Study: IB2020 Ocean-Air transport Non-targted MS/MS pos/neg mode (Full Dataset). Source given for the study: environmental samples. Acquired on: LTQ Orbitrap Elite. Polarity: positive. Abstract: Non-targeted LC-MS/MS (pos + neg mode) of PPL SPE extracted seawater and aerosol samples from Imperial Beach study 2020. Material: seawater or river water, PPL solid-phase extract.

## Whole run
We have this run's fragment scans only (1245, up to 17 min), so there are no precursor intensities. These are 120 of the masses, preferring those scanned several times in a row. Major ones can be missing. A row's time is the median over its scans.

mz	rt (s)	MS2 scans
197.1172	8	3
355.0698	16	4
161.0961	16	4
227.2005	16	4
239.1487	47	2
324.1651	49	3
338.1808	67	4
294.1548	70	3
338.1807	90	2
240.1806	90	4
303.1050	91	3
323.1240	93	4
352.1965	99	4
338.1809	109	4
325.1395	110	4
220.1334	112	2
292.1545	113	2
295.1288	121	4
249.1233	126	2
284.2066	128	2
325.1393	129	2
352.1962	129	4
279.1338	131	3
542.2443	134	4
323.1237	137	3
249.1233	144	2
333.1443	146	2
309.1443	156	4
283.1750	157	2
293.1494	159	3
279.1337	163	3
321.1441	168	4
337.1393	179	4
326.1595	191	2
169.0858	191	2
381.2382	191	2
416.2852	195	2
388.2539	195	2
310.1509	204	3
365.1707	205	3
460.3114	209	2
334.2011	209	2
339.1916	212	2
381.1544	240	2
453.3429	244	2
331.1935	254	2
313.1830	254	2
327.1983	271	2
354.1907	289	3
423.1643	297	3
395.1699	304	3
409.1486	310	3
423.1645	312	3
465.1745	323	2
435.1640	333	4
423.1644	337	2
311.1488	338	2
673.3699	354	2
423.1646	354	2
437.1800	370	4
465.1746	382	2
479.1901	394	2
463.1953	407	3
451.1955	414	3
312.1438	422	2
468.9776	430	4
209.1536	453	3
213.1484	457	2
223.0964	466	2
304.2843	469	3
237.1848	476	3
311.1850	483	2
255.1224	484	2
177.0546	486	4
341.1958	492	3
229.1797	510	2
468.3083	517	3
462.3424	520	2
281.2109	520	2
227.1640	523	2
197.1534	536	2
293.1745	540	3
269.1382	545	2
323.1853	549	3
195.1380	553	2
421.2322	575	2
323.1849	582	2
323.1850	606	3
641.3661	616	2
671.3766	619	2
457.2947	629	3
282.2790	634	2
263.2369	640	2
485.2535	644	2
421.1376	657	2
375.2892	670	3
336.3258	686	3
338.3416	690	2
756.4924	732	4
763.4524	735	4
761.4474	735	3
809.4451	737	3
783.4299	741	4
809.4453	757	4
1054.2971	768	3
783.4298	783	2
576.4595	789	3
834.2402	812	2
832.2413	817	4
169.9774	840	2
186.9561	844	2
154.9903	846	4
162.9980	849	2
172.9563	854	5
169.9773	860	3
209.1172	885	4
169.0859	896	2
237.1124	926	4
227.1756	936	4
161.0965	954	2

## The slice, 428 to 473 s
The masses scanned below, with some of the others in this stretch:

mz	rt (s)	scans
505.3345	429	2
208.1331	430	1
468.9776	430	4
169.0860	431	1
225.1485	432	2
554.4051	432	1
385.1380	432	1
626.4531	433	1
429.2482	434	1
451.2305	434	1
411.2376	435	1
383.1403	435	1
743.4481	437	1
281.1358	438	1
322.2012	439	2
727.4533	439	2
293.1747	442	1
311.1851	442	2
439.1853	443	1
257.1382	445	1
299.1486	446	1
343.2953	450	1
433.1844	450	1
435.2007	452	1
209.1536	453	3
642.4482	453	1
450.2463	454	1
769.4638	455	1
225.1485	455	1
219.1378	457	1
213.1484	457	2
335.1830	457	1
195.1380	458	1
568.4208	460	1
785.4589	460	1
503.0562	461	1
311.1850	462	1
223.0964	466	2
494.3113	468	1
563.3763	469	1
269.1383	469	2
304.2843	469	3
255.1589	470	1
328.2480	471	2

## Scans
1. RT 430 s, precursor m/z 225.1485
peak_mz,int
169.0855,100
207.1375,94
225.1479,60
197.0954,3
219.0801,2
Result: Ion C13H21O3+, likely [M+H]+ of C13H20O3; structure open.
Fragment ions:
169.0855 C9H13O3+ (C4H8 lost)
207.1375 C13H19O2+ (H2O lost)
225.1479 C13H21O3+ precursor

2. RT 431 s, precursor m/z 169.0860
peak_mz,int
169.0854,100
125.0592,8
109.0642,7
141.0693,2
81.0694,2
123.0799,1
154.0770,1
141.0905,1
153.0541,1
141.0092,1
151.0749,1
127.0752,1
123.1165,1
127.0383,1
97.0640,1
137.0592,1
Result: The ion is C9H13O3+.
Fragment ions:
81.0694 C6H9+ (C3H4O3 lost)
97.0640 C6H9O+ (C3H4O2 lost)
109.0642 C7H9O+ (C2H4O2 lost)
123.0799 C8H11O+ (CH2O2 lost)
125.0592 C7H9O2+ (C2H4O lost)
127.0383 C6H7O3+ (C3H6 lost)
127.0752 C7H11O2+ (C2H2O lost)
137.0592 C8H9O2+ (CH4O lost)
141.0905 C8H13O2+ (CO lost)
151.0749 C9H11O2+ (H2O lost)
153.0541 C8H9O3+ (CH4 lost)
169.0854 C9H13O3+ precursor

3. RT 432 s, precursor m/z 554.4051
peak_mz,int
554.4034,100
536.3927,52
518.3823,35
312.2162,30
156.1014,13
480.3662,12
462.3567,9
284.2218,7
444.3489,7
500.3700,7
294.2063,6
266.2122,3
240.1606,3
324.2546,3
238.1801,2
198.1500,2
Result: Ion C31H56NO7+, likely [M+H]+ of C31H55NO7; structure open.
Fragment ions:
156.1014 C8H14NO2+
238.1801 C14H24NO2+
284.2218 C16H30NO3+
312.2162 C17H30NO4+
462.3567 C28H48NO4+ (C3H8O3 lost)
480.3662 C28H50NO5+ (C3H6O2 lost)
500.3700 C31H50NO4+ (3 H2O lost)
518.3823 C31H52NO5+ (2 H2O lost)
536.3927 C31H54NO6+ (H2O lost)
554.4034 C31H56NO7+ precursor

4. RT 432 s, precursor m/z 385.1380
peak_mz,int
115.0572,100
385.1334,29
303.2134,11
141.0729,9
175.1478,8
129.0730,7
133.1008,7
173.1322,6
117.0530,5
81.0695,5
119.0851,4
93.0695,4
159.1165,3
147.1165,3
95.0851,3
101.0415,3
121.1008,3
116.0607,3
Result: Low-mass fragments fit 173.1322 C13H17+, 133.1008 C10H13+. Formula: undetermined. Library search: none.

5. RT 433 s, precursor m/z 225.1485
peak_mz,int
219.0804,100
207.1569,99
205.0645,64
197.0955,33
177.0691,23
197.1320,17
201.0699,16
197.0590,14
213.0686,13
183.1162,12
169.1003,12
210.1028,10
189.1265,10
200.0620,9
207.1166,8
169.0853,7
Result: The ion is C13H21O3+. This scan alone may not settle the call.

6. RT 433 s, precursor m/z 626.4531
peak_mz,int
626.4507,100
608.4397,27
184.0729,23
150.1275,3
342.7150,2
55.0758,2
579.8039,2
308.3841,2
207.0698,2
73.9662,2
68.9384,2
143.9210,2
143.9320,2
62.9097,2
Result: Losses from the precursor: H2O to 608.4397. Ranked ion formulas (unconfirmed): C35H65NO6P+ 0.60. The first would be C35H64NO6P as [M+H]+. Assuming C35H65NO6P+: fragments: 608.4397 C35H63NO5P+, 184.0729 C5H15NO4P+, 150.1275 C10H16N+. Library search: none.

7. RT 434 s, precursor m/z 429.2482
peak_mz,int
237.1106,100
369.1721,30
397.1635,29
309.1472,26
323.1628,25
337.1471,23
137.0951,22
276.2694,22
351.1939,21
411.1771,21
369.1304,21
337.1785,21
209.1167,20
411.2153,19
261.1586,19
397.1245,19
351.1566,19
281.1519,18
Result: Tentative composition C22H37O8+.

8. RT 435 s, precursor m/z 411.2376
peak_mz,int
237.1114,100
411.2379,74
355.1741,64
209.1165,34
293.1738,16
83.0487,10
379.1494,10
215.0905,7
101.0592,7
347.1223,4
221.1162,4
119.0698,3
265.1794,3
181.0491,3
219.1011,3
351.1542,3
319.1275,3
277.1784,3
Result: Tentative composition C22H35O7+.
Fragment ions:
83.0487 C5H7O+
101.0592 C5H9O2+
209.1165 C12H17O3+
215.0905 C10H15O5+ (C12H20O2 lost)
221.1162 C13H17O3+ (C9H18O4 lost)
237.1114 C13H17O4+ (C9H18O3 lost)
293.1738 C17H25O4+ (C5H10O3 lost)
355.1741 C18H27O7+ (C4H8 lost)
411.2379 C22H35O7+ precursor

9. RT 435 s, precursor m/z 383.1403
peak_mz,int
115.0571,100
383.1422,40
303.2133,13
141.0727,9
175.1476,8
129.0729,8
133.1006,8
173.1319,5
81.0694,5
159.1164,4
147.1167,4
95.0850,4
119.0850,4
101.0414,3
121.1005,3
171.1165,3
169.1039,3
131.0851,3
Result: Tentative composition C22H24O4P+. The call may need more than this one scan. Much of the strong signal is not assigned to this ion.

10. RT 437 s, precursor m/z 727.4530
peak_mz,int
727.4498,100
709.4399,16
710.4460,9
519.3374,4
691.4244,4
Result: Ion C41H63N2O9+, likely [M+H]+ of C41H62N2O9; structure open. This scan alone may not settle the call.
Fragment ions:
709.4399 C41H61N2O8+ (H2O lost)
710.4460 C41H62N2O8+•
727.4498 C41H63N2O9+ precursor

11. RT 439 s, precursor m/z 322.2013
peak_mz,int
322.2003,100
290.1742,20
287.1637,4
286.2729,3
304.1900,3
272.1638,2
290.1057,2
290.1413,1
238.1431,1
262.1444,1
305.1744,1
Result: The ion is C18H28NO4+.
Fragment ions:
238.1431 C13H20NO3+ (C5H8O lost)
272.1638 C17H22NO2+
287.1637 C18H23O3+ (H2O + NH3 lost)
290.1742 C17H24NO3+ (CH4O lost)
304.1900 C18H26NO3+ (H2O lost)
322.2003 C18H28NO4+ precursor

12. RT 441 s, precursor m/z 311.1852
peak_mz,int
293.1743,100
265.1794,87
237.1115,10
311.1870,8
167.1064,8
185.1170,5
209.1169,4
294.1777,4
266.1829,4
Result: Ion C17H27O5+, likely [M+H]+ of C17H26O5; structure open. This scan alone may not settle the call.
Fragment ions:
167.1064 C10H15O2+ (C7H12O3 lost)
185.1170 C10H17O3+ (C7H10O2 lost)
209.1169 C12H17O3+ (C5H10O2 lost)
237.1115 C13H17O4+ (C4H10O lost)
265.1794 C16H25O3+ (CH2O2 lost)
293.1743 C17H25O4+ (H2O lost)
311.1870 C17H27O5+ precursor

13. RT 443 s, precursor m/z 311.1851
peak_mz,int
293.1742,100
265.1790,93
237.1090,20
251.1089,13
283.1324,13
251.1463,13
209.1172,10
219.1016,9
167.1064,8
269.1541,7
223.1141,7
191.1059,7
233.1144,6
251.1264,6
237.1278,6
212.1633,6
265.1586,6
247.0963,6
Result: Tentative composition C17H27O5+.
Fragment ions:
167.1064 C10H15O2+ (C7H12O3 lost)
191.1059 C12H15O2+ (C5H12O3 lost)
209.1172 C12H17O3+ (C5H10O2 lost)
251.1264 C14H19O4+ (C3H8O lost)
265.1790 C16H25O3+ (CH2O2 lost)
293.1742 C17H25O4+ (H2O lost)

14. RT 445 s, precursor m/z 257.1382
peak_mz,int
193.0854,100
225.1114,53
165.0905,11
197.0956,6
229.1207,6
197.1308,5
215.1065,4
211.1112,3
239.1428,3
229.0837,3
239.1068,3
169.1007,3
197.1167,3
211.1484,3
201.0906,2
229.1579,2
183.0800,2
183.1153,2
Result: Ion C13H21O5+, likely [M+H]+ of C13H20O5; structure open.
Fragment ions:
165.0905 C10H13O2+ (C3H8O3 lost)
193.0854 C11H13O3+
225.1114 C12H17O4+ (CH4O lost)

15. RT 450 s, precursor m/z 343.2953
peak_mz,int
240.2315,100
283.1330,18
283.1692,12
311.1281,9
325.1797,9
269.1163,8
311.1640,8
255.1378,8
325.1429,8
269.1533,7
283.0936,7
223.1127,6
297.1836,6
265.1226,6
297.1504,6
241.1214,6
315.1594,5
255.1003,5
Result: The ion is C19H39N2O3+. Class: Carboxylic acids and derivatives. This scan alone may not settle the call.
Fragment ions:
240.2315 C15H30NO+ (C4H9NO2 lost)

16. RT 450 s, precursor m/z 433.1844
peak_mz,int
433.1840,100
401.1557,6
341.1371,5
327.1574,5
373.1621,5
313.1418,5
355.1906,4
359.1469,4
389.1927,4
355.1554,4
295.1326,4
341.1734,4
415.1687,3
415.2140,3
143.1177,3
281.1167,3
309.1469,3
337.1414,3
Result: Ion C23H29O8+, likely [M+H]+ of C23H28O8; structure open.
Fragment ions:
281.1167 C18H17O3+ (C5H12O5 lost)
295.1326 C19H19O3+ (C4H10O5 lost)
309.1469 C20H21O3+ (C3H8O5 lost)
313.1418 C19H21O4+ (C4H8O4 lost)
327.1574 C20H23O4+ (C3H6O4 lost)
337.1414 C21H21O4+
341.1371 C20H21O5+ (C3H8O3 lost)
341.1734 C21H25O4+ (C2H4O4 lost)
359.1469 C20H23O6+ (C3H6O2 lost)
373.1621 C21H25O6+ (C2H4O2 lost)
433.1840 C23H29O8+ precursor

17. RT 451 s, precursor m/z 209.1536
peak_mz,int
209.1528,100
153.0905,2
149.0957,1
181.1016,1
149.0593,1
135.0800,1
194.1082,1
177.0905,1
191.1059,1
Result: Tentative composition C13H21O2+.
Fragment ions:
135.0800 C9H11O+ (C4H10O lost)
149.0957 C10H13O+ (C3H8O lost)
153.0905 C9H13O2+ (C4H8 lost)
209.1528 C13H21O2+ precursor

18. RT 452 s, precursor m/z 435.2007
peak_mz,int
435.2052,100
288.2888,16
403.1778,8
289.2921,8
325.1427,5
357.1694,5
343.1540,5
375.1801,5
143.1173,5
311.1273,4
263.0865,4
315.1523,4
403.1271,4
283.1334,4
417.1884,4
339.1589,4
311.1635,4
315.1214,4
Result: Losses from the precursor: H2O to 417.1884. Low-mass fragments fit 143.1173 C7H15N2O+. Formula: undetermined. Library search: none.

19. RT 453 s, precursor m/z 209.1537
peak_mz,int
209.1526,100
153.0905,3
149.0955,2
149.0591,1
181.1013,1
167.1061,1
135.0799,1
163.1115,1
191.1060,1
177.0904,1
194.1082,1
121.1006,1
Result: Ion C13H21O2+, likely [M+H]+ of C13H20O2; structure open.
Fragment ions:
121.1006 C9H13+ (C4H8O2 lost)
135.0799 C9H11O+ (C4H10O lost)
149.0955 C10H13O+ (C3H8O lost)
153.0905 C9H13O2+ (C4H8 lost)
163.1115 C11H15O+ (C2H6O lost)
167.1061 C10H15O2+ (C3H6 lost)
209.1526 C13H21O2+ precursor

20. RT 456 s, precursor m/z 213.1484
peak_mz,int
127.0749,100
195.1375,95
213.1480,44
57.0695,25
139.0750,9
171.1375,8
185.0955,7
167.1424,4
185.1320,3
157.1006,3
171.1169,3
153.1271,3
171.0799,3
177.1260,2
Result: The ion is C12H21O3+.
Fragment ions:
57.0695 C4H9+ (C8H12O3 lost)
127.0749 C7H11O2+ (C5H10O lost)
139.0750 C8H11O2+ (C4H10O lost)
171.1375 C10H19O2+ (C2H2O lost)
195.1375 C12H19O2+ (H2O lost)
213.1480 C12H21O3+ precursor

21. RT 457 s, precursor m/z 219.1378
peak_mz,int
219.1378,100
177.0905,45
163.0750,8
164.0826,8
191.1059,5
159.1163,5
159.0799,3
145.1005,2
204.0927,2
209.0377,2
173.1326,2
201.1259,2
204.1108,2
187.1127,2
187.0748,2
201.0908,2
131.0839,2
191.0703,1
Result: The ion is C14H19O2+.
Fragment ions:
145.1005 C11H13+ (C3H6O2 lost)
159.0799 C11H11O+ (C3H8O lost)
159.1163 C12H15+ (C2H4O2 lost)
163.0750 C10H11O2+ (C4H8 lost)
164.0826 C10H12O2+•
173.1326 C13H17+ (CH2O2 lost)
177.0905 C11H13O2+ (C3H6 lost)
191.1059 C12H15O2+ (C2H4 lost)
219.1378 C14H19O2+ precursor
Candidates for C14H18O2 [M+H]+, with the chance of each:
2,2,7,7-tetramethyl-3,6-dihydrofuro[3,2-g][1]benzofuran, CC1(C)Cc2ccc3c(c2O1)OC(C)(C)C3 (12%)
3,8-dimethyl-2,3,4,7,8,9-hexahydropyrano[2,3-g]chromene, CC1COc2cc3c(cc2C1)OCC(C)C3 (5%)
2,2-dimethyl-7-(2-methylprop-2-enoxy)-3H-1-benzofuran, C=C(C)COc1cccc2c1OC(C)(C)C2 (4%)
none of these (79%)

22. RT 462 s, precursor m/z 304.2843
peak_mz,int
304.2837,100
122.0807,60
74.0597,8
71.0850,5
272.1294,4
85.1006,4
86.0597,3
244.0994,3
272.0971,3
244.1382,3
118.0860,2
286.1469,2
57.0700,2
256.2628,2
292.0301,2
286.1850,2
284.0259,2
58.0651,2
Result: Ion C17H38NO3+, likely [M+H]+ of C17H37NO3; structure open.
Fragment ions:
71.0850 C5H11+
74.0597 C3H8NO+
85.1006 C6H13+
86.0597 C4H8NO+
118.0860 C5H12NO2+ (C12H26O lost)
122.0807 C4H12NO3+ (C13H26 lost)
304.2837 C17H38NO3+ precursor
Candidates for C17H37NO3 [M+H]+, with the chance of each:
N,N-bis(2-hydroxyethyl)tridecan-1-amine oxide, CCCCCCCCCCCCC[N+]([O-])(CCO)CCO (51%)
CCCCCCCCCCCC(C)[N+]([O-])(CCO)CCO (in silico) (3%)
none of these (46%)

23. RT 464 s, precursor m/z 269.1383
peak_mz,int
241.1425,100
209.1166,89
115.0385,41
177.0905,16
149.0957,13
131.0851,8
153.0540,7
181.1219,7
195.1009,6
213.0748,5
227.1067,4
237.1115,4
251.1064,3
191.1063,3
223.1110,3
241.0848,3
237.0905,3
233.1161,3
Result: The ion is C14H21O5+.
Fragment ions:
115.0385 C5H7O3+ (C9H14O2 lost)
131.0851 C10H11+ (C4H10O5 lost)
149.0957 C10H13O+ (C4H8O4 lost)
153.0540 C8H9O3+ (C6H12O2 lost)
177.0905 C11H13O2+ (C3H8O3 lost)
181.1219 C11H17O2+ (C3H4O3 lost)
195.1009 C11H15O3+ (C3H6O2 lost)
209.1166 C12H17O3+ (C2H4O2 lost)
213.0748 C10H13O5+ (C4H8 lost)
241.1425 C13H21O4+ (CO lost)

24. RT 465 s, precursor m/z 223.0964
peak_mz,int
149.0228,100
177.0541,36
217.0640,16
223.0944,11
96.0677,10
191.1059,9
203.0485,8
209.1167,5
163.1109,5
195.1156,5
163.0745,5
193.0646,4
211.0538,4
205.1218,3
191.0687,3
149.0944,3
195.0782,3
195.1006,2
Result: [M+H]+ of C12H14O4; best candidate, uncertain: Diethyl phthalate, CCOC(=O)c1ccccc1C(=O)OCC.
Fragment ions:
149.0228 C8H5O3+ (C4H10O lost)
163.0745 C10H11O2+ (C2H4O2 lost)
177.0541 C10H9O3+ (C2H6O lost)
223.0944 C12H15O4+ precursor
Candidates for C12H14O4 [M+H]+, with the chance of each:
Diethyl phthalate, CCOC(=O)c1ccccc1C(=O)OCC (63%)
none of these (37%)

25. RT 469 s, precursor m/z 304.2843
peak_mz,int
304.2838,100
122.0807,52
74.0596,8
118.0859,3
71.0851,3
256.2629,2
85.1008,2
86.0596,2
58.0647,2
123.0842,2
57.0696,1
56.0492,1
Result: The ion is C17H38NO3+.
Fragment ions:
71.0851 C5H11+
74.0596 C3H8NO+
85.1008 C6H13+
86.0596 C4H8NO+
118.0859 C5H12NO2+ (C12H26O lost)
122.0807 C4H12NO3+ (C13H26 lost)
256.2629 C16H34NO+ (CH4O2 lost)
304.2838 C17H38NO3+ precursor

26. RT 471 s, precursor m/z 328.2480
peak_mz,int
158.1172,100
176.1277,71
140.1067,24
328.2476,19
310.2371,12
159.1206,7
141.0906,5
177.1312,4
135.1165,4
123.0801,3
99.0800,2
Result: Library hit: CC(C)CC1NC(=O)CCCCCCCC(C)OC(=O)CC1O; C18H33NO4; [M+H]+.
Fragment ions:
123.0801 C8H11O+
135.1165 C10H15+ (C8H19NO4 lost)
140.1067 C8H14NO+ (C10H20O3 lost)
158.1172 C8H16NO2+ (C10H18O2 lost)
176.1277 C8H18NO3+ (C10H16O lost)
310.2371 C18H32NO3+ (H2O lost)
328.2476 C18H34NO4+ precursor

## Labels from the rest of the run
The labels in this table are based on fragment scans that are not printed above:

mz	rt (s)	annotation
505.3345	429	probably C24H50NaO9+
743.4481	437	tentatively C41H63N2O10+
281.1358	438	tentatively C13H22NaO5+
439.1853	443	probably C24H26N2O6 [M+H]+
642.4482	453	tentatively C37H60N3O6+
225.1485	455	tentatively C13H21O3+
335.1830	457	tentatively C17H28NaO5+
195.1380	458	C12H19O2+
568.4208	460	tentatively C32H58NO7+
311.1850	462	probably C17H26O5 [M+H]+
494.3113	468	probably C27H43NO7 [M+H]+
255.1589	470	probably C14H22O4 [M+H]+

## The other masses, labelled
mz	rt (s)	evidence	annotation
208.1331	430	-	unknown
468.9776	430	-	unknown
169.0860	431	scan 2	C9H13O3+
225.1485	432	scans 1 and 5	probably C13H20O3 [M+H]+
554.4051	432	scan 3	probably C31H55NO7 [M+H]+
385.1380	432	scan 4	unknown
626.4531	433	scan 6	unknown
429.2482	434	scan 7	tentatively C22H37O8+
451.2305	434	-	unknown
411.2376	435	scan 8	tentatively C22H35O7+
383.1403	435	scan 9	tentatively C22H24O4P+ (the spectrum may be mixed)
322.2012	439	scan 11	C18H28NO4+
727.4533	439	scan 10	probably C41H62N2O9 [M+H]+
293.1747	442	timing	probably [M+H-H2O]+ of the molecule that gives 311.1851 (C17H26O5)
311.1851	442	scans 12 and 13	probably C17H26O5 [M+H]+
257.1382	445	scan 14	probably C13H20O5 [M+H]+
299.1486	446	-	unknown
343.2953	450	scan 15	probably C19H39N2O3+
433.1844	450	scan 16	probably C23H28O8 [M+H]+
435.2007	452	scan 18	unknown
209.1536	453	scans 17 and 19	probably C13H20O2 [M+H]+
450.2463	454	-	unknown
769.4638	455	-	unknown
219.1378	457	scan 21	C14H19O2+
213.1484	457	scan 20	C12H21O3+
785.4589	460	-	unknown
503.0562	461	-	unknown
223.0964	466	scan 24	tentatively Diethyl phthalate, C12H14O4 [M+H]+, usually a lab contaminant
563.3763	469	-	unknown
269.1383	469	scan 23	C14H21O5+
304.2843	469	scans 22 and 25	probably C17H37NO3 [M+H]+
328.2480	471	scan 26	putatively CC(C)CC1NC(=O)CCCCCCCC(C)OC(=O)CC1O, C18H33NO4 [M+H]+

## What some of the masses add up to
- At 442 s, 2 masses probably come from one molecule, C17H26O5: 311.1851 [M+H]+ and 293.1747 [M+H-H2O]+.